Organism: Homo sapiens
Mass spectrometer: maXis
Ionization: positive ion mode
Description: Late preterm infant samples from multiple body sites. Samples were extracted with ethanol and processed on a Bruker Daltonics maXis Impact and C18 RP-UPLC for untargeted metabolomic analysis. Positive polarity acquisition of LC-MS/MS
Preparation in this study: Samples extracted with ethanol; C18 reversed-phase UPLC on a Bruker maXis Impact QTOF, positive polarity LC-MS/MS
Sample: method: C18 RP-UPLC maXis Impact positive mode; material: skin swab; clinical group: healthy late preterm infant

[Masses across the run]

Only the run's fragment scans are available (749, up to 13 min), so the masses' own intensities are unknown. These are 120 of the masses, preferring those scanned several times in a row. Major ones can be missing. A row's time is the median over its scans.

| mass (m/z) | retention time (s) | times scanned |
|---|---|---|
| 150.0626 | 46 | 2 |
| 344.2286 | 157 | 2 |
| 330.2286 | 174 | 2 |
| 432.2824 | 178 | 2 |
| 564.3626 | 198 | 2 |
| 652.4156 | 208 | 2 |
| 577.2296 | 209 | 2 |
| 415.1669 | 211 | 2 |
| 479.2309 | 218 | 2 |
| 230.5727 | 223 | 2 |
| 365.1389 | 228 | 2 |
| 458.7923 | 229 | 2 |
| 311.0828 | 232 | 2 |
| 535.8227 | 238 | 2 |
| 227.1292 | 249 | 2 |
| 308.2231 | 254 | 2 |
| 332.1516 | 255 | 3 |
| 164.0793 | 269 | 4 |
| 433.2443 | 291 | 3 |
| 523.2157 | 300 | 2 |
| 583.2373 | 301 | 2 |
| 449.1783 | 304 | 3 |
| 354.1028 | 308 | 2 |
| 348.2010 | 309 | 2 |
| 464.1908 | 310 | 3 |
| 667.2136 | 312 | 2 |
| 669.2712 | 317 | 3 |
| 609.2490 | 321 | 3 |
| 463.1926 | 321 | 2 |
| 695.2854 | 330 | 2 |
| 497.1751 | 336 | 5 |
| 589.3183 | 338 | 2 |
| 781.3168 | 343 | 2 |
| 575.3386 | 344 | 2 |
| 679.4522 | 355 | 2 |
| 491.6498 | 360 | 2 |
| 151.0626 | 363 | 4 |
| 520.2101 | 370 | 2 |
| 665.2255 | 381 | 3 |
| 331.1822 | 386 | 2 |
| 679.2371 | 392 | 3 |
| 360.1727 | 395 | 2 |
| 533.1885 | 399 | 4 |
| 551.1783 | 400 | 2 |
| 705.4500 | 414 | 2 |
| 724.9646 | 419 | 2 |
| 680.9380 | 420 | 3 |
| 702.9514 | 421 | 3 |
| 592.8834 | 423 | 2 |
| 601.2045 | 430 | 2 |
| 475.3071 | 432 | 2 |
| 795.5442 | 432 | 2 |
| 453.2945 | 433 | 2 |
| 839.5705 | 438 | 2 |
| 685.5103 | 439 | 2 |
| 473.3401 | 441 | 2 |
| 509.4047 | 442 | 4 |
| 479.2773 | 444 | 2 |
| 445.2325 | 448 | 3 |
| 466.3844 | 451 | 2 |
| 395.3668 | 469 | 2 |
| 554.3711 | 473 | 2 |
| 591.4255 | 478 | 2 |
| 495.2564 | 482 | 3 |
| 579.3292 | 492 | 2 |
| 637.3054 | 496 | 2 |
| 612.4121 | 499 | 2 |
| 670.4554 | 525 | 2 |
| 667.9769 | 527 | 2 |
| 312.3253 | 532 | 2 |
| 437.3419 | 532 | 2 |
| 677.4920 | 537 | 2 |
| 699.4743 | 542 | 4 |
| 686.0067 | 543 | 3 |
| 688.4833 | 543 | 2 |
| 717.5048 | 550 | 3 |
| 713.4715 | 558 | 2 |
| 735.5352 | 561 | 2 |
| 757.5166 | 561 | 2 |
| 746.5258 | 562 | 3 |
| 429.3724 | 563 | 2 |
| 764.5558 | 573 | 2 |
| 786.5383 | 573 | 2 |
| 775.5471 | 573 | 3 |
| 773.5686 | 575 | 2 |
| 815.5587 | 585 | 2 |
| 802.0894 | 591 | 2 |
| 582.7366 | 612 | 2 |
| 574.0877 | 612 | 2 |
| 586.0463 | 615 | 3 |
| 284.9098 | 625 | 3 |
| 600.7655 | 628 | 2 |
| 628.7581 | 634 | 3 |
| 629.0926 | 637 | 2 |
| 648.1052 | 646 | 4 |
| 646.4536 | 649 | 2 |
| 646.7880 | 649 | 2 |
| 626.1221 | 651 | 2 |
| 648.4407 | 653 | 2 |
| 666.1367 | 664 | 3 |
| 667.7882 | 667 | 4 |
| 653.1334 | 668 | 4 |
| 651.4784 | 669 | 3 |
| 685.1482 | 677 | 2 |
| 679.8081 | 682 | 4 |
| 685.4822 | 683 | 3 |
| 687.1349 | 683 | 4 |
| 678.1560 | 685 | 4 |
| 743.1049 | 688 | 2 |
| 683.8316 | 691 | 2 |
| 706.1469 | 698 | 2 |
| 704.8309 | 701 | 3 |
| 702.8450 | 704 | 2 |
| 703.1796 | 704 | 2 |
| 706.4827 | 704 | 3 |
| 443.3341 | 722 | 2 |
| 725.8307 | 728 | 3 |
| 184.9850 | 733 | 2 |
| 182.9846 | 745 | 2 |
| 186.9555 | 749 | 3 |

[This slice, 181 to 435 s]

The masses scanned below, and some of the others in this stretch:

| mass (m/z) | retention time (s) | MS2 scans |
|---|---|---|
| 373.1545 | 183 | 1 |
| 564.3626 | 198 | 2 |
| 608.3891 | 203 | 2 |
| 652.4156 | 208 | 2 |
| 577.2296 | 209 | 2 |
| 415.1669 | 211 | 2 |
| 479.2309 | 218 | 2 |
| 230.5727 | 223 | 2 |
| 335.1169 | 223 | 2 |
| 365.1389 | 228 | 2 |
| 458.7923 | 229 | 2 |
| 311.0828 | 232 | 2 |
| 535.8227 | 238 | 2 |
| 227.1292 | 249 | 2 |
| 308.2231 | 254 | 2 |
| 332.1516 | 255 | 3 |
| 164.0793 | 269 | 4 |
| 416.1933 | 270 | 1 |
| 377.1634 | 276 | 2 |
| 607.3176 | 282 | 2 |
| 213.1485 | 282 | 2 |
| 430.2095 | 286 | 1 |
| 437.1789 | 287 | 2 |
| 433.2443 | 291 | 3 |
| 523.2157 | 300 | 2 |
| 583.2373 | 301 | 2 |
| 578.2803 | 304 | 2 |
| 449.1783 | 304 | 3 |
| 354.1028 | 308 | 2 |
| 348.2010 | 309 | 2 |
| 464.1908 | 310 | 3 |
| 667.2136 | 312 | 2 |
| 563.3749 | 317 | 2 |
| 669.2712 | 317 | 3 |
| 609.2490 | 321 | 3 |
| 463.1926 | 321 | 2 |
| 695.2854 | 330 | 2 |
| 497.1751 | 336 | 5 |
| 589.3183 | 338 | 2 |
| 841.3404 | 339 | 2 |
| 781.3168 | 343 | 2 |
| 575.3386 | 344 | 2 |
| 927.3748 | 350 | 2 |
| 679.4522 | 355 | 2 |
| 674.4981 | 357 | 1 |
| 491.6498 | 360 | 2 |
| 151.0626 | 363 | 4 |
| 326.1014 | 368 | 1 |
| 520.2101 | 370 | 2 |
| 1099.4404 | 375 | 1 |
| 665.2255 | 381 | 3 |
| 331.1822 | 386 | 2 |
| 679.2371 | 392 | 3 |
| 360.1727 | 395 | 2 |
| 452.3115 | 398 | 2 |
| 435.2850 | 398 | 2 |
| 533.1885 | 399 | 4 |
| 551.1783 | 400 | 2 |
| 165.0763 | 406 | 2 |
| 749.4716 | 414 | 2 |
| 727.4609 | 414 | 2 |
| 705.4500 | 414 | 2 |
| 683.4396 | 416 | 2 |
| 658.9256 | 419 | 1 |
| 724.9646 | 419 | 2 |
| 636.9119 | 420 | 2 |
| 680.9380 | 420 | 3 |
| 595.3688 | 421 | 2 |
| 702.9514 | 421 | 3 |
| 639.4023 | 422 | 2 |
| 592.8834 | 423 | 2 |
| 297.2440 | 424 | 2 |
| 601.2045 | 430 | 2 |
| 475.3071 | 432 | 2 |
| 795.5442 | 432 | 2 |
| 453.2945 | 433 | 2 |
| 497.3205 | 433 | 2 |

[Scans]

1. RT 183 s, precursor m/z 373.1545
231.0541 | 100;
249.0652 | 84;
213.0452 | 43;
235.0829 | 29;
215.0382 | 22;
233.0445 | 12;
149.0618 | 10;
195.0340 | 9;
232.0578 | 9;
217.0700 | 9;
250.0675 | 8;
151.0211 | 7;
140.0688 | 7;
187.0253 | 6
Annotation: Likely metal adduct ion. Confidence 0.73.

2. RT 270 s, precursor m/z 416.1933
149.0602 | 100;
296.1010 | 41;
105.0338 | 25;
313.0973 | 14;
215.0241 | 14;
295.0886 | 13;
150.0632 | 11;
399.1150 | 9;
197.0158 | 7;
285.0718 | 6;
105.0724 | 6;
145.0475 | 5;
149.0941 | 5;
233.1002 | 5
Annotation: Best ion formula, uncertain: C19H30NO9+. Confidence 0.73.
Peak assignments: 105.0338 C7H5O+; 149.0602 C9H9O2+; 233.1002 C10H17O6+; 296.1010 C10H18NO9+

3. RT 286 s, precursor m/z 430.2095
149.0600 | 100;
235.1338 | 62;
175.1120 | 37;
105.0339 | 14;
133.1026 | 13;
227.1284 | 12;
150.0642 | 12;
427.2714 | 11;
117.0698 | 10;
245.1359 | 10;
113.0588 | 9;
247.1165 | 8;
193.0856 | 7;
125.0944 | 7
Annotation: Ion C20H32NO9+, likely [M+NH4]+ of C20H28O9; structure open. Confidence 0.90. Class: Benzene and substituted derivatives.
Peak assignments: 105.0339 C7H5O+; 113.0588 C6H9O2+; 117.0698 C9H9+; 133.1026 C10H13+; 149.0600 C9H9O2+; 175.1120 C12H15O+; 193.0856 C11H13O3+; 227.1284 C12H19O4+; 235.1338 C14H19O3+; 245.1359 C12H21O5+; 247.1165 C11H19O6+

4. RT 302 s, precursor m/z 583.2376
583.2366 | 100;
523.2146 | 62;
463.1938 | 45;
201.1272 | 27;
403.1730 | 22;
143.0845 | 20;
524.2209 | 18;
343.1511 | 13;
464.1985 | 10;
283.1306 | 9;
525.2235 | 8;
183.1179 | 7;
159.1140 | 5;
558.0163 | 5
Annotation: Best ion formula, uncertain: C26H40NaO13+. Confidence 0.58.
Peak assignments: 183.1179 C14H15+; 343.1511 C18H24NaO5+; 403.1730 C20H28NaO7+; 523.2146 C24H36NaO11+ (loss of C2H4O2); 583.2366 C26H40NaO13+ precursor

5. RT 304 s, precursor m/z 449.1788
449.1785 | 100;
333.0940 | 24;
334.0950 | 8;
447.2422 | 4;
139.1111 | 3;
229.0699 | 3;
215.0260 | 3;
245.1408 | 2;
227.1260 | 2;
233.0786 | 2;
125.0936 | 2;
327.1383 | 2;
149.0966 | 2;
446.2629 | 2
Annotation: Best ion formula, uncertain: C21H30NaO9+. Confidence 0.53.
Peak assignments: 125.0936 C6H14NaO+; 149.0966 C10H13O+; 245.1408 C12H21O5+; 327.1383 C14H24NaO7+; 333.0940 C15H18NaO7+; 449.1785 C21H30NaO9+ precursor

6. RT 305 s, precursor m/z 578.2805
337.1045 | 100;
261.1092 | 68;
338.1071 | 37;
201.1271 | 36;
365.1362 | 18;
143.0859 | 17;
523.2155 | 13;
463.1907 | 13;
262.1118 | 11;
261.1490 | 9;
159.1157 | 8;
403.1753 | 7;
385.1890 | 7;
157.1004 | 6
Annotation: Ion formula C26H44NO13+; adduct and structure open. This scan alone may not settle the call. Confidence 0.93.
Peak assignments: 143.0859 C11H11+; 157.1004 C12H13+; 159.1157 C12H15+; 201.1271 C14H17O+; 261.1490 C16H21O3+; 385.1890 C19H29O8+

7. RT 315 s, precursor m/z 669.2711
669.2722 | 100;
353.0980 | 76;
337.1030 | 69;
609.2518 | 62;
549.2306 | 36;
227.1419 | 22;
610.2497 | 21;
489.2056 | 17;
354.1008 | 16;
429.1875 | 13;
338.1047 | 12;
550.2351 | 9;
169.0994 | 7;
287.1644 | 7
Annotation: Best ion formula, uncertain: C30H46NaO15+. Confidence 0.69.
Peak assignments: 429.1875 C22H30NaO7+; 489.2056 C24H34NaO9+; 609.2518 C28H42NaO13+ (loss of C2H4O2); 669.2722 C30H46NaO15+ precursor

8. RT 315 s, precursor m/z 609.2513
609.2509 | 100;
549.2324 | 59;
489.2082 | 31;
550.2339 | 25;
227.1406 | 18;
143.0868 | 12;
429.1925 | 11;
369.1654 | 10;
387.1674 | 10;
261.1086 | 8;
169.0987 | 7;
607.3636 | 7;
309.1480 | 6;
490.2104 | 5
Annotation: Ion C28H42NaO13+, likely [M+Na]+ of C28H42O13; structure open. Confidence 0.95.
Peak assignments: 143.0868 C11H11+; 227.1406 C14H20NaO+; 261.1086 C13H18NaO4+; 369.1654 C20H26NaO5+; 429.1925 C22H30NaO7+; 549.2324 C26H38NaO11+ (loss of C2H4O2); 609.2509 C28H42NaO13+ precursor

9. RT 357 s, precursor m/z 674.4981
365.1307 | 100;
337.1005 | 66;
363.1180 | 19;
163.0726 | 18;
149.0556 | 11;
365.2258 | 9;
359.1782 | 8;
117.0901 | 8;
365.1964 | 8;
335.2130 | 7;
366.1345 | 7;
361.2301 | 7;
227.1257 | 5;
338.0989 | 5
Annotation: Best ion formula, uncertain: C33H72NO12+.

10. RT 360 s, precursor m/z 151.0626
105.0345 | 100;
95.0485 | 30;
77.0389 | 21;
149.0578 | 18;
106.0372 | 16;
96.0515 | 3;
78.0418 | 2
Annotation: Ion formula C6H7N4O+; adduct and structure open. This scan alone may not settle the call. Some main peaks are unassigned, so the spectrum may be mixed.

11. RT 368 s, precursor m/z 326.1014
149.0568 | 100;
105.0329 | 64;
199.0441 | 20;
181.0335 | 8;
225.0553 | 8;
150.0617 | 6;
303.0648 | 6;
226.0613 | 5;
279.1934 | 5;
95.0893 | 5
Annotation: Candidate ion formulas, none certain: C10H20N3O7S+ 0.11.

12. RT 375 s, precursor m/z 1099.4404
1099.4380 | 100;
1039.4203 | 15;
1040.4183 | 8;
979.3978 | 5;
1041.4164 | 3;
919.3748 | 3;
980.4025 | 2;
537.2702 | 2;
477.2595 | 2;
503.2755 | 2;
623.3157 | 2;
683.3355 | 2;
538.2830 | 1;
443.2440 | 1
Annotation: Mass differences fit C2H4O2 to 1039.4203, C6H12O6 to 919.3748.

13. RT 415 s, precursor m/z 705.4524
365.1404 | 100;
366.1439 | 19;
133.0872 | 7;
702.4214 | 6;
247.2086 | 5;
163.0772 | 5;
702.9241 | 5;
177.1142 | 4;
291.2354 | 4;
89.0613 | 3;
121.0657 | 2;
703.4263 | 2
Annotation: Candidate ion formulas, none certain: C47H61O5+ 0.18.

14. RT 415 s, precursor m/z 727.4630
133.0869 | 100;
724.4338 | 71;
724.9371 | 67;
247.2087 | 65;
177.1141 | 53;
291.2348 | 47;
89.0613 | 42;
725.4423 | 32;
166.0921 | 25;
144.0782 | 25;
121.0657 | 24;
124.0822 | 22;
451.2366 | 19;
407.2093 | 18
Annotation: Low-mass fragments fit 89.0613 C4H9O2+. Commonly read as 89.0613 (polyethylene glycol unit), though other structures fit.

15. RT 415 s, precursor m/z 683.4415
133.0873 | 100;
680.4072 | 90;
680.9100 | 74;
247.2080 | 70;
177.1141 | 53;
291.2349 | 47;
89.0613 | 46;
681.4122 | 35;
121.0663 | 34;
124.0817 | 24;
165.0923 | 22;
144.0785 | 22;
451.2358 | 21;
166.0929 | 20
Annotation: [M+Na]+ of C35H64O11; best candidate, uncertain: CCCCCCCCCc1ccc(OCCOCCOCCOCCOCCOCCOCCOCCOCCOCCO)cc1. This scan alone may not settle the call. Confidence 0.50.
Candidates for C35H64O11 [M+Na]+, with the chance of each: 0.50 CCCCCCCCCc1ccc(OCCOCCOCCOCCOCCOCCOCCOCCOCCOCCO)cc1; 0.50 none of these
Peak assignments: 89.0613 C4H9O2+; 121.0663 C8H9O+; 133.0873 C6H13O3+; 165.0923 C10H13O2+; 177.1141 C8H17O4+; 247.2080 C17H27O+; 291.2349 C19H31O2+; 451.2358 C22H36NaO8+

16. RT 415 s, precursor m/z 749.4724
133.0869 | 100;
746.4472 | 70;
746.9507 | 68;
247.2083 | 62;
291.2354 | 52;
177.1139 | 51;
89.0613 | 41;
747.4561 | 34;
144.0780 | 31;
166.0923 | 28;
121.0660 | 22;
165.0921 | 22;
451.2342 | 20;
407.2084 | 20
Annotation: Low-mass fragments fit 89.0613 C4H9O2+. Commonly read as 89.0613 (polyethylene glycol unit), though other structures fit.

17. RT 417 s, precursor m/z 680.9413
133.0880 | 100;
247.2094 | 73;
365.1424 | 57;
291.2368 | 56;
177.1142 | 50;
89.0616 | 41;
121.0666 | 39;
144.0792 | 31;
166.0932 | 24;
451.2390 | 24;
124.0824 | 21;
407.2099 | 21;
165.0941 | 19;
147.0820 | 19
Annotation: Low-mass fragments fit 89.0616 C4H9O2+. Commonly read as 89.0616 (polyethylene glycol unit), though other structures fit.

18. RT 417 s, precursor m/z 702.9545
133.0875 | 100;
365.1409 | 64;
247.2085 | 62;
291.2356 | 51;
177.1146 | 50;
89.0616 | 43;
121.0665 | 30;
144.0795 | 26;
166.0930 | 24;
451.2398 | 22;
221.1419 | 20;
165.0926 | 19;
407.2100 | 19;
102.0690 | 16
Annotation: Low-mass fragments fit 89.0616 C4H9O2+. Commonly read as 89.0616 (polyethylene glycol unit), though other structures fit.

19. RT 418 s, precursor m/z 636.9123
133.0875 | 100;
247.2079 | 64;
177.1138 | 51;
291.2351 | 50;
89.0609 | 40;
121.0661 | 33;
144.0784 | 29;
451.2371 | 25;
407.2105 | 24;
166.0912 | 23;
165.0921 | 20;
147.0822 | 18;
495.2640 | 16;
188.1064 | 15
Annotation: Low-mass fragments fit 89.0609 C4H9O2+. Commonly read as 89.0609 (polyethylene glycol unit), though other structures fit.

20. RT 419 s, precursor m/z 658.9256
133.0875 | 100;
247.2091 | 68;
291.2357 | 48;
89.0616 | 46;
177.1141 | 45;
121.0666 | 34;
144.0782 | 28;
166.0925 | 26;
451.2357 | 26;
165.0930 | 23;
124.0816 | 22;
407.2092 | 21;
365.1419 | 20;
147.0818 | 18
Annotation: Low-mass fragments fit 89.0616 C4H9O2+. Commonly read as 89.0616 (polyethylene glycol unit), though other structures fit.

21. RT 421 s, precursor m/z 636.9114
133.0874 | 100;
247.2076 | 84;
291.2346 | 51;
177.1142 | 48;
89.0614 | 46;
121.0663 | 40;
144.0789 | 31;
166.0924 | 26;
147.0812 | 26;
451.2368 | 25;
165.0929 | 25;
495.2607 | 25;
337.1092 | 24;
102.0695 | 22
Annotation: Low-mass fragments fit 89.0614 C4H9O2+. Commonly read as 89.0614 (polyethylene glycol unit), though other structures fit.

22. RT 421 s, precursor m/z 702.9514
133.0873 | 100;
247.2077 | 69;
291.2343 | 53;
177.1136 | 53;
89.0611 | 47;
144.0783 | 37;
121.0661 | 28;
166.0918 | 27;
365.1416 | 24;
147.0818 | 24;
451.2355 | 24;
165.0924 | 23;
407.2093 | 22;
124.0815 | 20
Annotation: Low-mass fragments fit 89.0611 C4H9O2+. Commonly read as 89.0611 (polyethylene glycol unit), though other structures fit.

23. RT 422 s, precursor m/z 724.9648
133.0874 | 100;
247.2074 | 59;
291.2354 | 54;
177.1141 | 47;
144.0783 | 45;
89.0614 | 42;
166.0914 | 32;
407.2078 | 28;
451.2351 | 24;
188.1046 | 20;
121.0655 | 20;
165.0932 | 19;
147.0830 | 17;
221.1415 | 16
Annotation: Low-mass fragments fit 89.0614 C4H9O2+. Commonly read as 89.0614 (polyethylene glycol unit), though other structures fit.

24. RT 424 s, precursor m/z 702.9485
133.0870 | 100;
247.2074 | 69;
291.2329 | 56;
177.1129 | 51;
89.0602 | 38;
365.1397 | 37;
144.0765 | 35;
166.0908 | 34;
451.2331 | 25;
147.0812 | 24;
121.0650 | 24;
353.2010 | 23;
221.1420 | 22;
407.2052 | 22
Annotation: Low-mass fragments fit 89.0602 C4H9O2+. Commonly read as 89.0602 (polyethylene glycol unit), though other structures fit.

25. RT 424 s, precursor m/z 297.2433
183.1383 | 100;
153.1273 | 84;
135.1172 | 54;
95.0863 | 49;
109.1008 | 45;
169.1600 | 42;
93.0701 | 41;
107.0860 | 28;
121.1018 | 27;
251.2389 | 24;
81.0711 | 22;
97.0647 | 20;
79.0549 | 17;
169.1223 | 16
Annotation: Ion formula C18H33O3+; adduct and structure open. Confidence 1.00.
Peak assignments: 79.0549 C6H7+; 81.0711 C6H9+; 93.0701 C7H9+; 95.0863 C7H11+; 97.0647 C6H9O+; 107.0860 C8H11+; 109.1008 C8H13+; 121.1018 C9H13+; 135.1172 C10H15+; 153.1273 C10H17O+; 169.1223 C10H17O2+; 169.1600 C11H21O+; 183.1383 C11H19O2+; 251.2389 C17H31O+ (loss of CH2O2)

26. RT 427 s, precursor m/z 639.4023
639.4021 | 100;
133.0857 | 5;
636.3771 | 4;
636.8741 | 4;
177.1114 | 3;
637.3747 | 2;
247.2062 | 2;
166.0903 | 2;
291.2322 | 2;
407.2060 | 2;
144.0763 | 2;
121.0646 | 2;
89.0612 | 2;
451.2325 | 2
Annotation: [M+Na]+ of C33H60O10; best candidate, uncertain: Nonoxynol-9, CCCCCCCCCc1ccc(OCCOCCOCCOCCOCCOCCOCCOCCOCCO)cc1. This scan alone may not settle the call. Confidence 0.53.
Candidates for C33H60O10 [M+Na]+, with the chance of each: 0.53 Nonoxynol-9, CCCCCCCCCc1ccc(OCCOCCOCCOCCOCCOCCOCCOCCOCCO)cc1; 0.04 CCC(C)CC(C)(CC)c1ccc(OCCOCCOCCOCCOCCOCCOCCOCCOCCO)cc1; 0.43 none of these
Peak assignments: 89.0612 C4H9O2+; 121.0646 C8H9O+; 133.0857 C6H13O3+; 177.1114 C8H17O4+; 407.2060 C20H32NaO7+; 451.2325 C22H36NaO8+; 639.4021 C33H60NaO10+ precursor

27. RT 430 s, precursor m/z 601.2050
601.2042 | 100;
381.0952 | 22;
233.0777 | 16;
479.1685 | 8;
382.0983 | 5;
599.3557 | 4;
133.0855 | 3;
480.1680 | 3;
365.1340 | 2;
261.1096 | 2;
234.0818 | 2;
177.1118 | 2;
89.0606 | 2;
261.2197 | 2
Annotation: Best ion formula, uncertain: C25H38NaO15+. This spectrum alone may not be enough to confirm it.

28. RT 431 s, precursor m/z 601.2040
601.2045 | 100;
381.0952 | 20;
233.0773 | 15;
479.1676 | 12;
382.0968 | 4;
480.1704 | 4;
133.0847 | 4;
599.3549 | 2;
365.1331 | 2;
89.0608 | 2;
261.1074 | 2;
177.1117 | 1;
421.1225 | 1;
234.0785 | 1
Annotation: Best ion formula, uncertain: C25H38NaO15+. This spectrum alone may not be enough to confirm it.

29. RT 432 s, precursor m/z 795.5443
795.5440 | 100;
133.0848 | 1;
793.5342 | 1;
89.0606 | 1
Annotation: Ion C39H80NaO14+, likely [M+Na]+ of C39H80O14; structure open. Confidence 0.83. Class: Organooxygen compounds. Another ion of the same compound would help confirm this.
Peak assignments: 89.0606 C4H9O2+; 133.0848 C6H13O3+; 795.5440 C39H80NaO14+ precursor

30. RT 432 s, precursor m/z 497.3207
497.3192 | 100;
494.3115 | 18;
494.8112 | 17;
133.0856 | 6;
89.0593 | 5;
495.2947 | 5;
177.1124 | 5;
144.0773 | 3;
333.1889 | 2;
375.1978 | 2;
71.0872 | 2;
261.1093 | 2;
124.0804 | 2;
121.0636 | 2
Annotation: Low-mass fragments fit 89.0593 C4H9O2+, 71.0872 C5H11+. Commonly read as 89.0593 (polyethylene glycol unit), though other structures fit.

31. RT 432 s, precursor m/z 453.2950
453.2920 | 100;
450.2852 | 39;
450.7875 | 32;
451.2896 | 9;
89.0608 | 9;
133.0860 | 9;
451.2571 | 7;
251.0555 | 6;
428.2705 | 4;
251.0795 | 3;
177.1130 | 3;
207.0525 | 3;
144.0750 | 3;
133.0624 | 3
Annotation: Low-mass fragments fit 89.0608 C4H9O2+. Commonly read as 89.0608 (polyethylene glycol unit), though other structures fit.

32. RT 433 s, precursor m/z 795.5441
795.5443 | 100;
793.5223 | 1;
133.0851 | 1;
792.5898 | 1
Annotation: Ion formula C39H80NaO14+; adduct and structure open. Another ion of the same compound would help confirm this.

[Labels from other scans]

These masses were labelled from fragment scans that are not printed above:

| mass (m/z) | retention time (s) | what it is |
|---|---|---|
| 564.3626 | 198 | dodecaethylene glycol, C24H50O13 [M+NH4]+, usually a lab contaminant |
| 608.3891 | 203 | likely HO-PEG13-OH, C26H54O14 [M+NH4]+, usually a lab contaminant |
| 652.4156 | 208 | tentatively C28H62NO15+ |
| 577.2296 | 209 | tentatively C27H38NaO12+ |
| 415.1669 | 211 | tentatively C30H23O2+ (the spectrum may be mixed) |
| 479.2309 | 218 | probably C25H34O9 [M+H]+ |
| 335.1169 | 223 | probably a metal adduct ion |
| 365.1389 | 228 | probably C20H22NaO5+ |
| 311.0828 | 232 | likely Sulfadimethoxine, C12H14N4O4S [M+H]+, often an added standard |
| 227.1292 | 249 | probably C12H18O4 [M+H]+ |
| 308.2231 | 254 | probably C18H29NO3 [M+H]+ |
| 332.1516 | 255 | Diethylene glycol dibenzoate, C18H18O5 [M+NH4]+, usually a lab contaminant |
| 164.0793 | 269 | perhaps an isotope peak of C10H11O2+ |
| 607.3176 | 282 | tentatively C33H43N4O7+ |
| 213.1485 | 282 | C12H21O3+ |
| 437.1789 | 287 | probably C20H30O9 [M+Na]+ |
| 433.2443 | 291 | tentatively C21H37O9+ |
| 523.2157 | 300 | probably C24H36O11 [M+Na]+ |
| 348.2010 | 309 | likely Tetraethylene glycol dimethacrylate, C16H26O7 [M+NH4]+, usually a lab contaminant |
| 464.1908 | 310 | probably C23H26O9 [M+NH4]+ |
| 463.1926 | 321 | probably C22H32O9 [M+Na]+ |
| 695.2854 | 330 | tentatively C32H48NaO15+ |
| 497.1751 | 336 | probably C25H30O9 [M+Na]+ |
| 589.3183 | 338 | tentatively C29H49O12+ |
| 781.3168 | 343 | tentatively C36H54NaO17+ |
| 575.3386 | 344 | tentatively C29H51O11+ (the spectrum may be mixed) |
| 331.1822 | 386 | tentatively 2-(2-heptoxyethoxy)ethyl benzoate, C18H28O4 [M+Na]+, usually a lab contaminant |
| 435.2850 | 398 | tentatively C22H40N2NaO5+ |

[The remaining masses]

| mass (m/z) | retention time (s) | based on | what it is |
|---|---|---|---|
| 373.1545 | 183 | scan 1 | probably a metal adduct ion |
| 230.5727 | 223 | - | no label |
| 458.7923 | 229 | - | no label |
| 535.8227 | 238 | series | probably an ethoxylated polymer, in a series with steps of C2H4O |
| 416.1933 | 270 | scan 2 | tentatively C19H30NO9+ |
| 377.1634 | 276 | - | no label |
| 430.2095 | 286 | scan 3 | probably C20H28O9 [M+NH4]+ |
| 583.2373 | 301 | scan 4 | tentatively C26H40NaO13+ |
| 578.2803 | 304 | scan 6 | probably C26H44NO13+ |
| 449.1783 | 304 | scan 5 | tentatively C21H30NaO9+ |
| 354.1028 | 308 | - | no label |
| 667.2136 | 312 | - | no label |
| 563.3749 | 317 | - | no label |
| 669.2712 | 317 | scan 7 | tentatively C30H46NaO15+ |
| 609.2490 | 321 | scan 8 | probably C28H42O13 [M+Na]+ |
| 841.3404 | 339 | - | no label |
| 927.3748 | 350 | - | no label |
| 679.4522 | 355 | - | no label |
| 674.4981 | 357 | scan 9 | tentatively C33H72NO12+ |
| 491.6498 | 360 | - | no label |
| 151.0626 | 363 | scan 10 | probably C6H7N4O+ (the spectrum may be mixed) |
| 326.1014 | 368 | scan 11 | no label |
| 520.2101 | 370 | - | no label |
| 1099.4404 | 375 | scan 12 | no label |
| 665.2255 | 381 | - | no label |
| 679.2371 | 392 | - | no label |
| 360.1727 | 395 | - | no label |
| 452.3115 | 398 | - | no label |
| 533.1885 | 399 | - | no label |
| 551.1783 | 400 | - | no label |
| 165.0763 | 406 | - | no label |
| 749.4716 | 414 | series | probably an ethoxylated polymer, in a series with steps of C2H4O |
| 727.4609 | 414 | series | probably an ethoxylated polymer, in a series with steps of C2H4O |
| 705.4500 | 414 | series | probably an ethoxylated polymer, in a series with steps of C2H4O |
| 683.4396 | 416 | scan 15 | tentatively CCCCCCCCCc1ccc(OCCOCCOCCOCCOCCOCCOCCOCCOCCOCCO)cc1, C35H64O11 [M+Na]+, usually a lab contaminant |
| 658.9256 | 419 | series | probably an ethoxylated polymer, in a series with steps of C2H4O |
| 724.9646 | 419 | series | probably an ethoxylated polymer, in a series with steps of C2H4O |
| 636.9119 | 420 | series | probably an ethoxylated polymer, in a series with steps of C2H4O |
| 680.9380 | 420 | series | probably an ethoxylated polymer, in a series with steps of C2H4O |
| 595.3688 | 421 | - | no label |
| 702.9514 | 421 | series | probably an ethoxylated polymer, in a series with steps of C2H4O |
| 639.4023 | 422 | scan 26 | tentatively Nonoxynol-9, C33H60O10 [M+Na]+, usually a lab contaminant |
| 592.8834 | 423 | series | probably an ethoxylated polymer, in a series with steps of C2H4O |
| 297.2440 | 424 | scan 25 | C18H33O3+ |
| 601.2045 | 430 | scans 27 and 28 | tentatively C25H38NaO15+ |
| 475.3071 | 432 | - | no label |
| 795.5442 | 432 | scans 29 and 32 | probably C39H80O14 [M+Na]+ |
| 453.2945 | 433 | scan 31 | no label |
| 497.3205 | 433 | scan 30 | no label |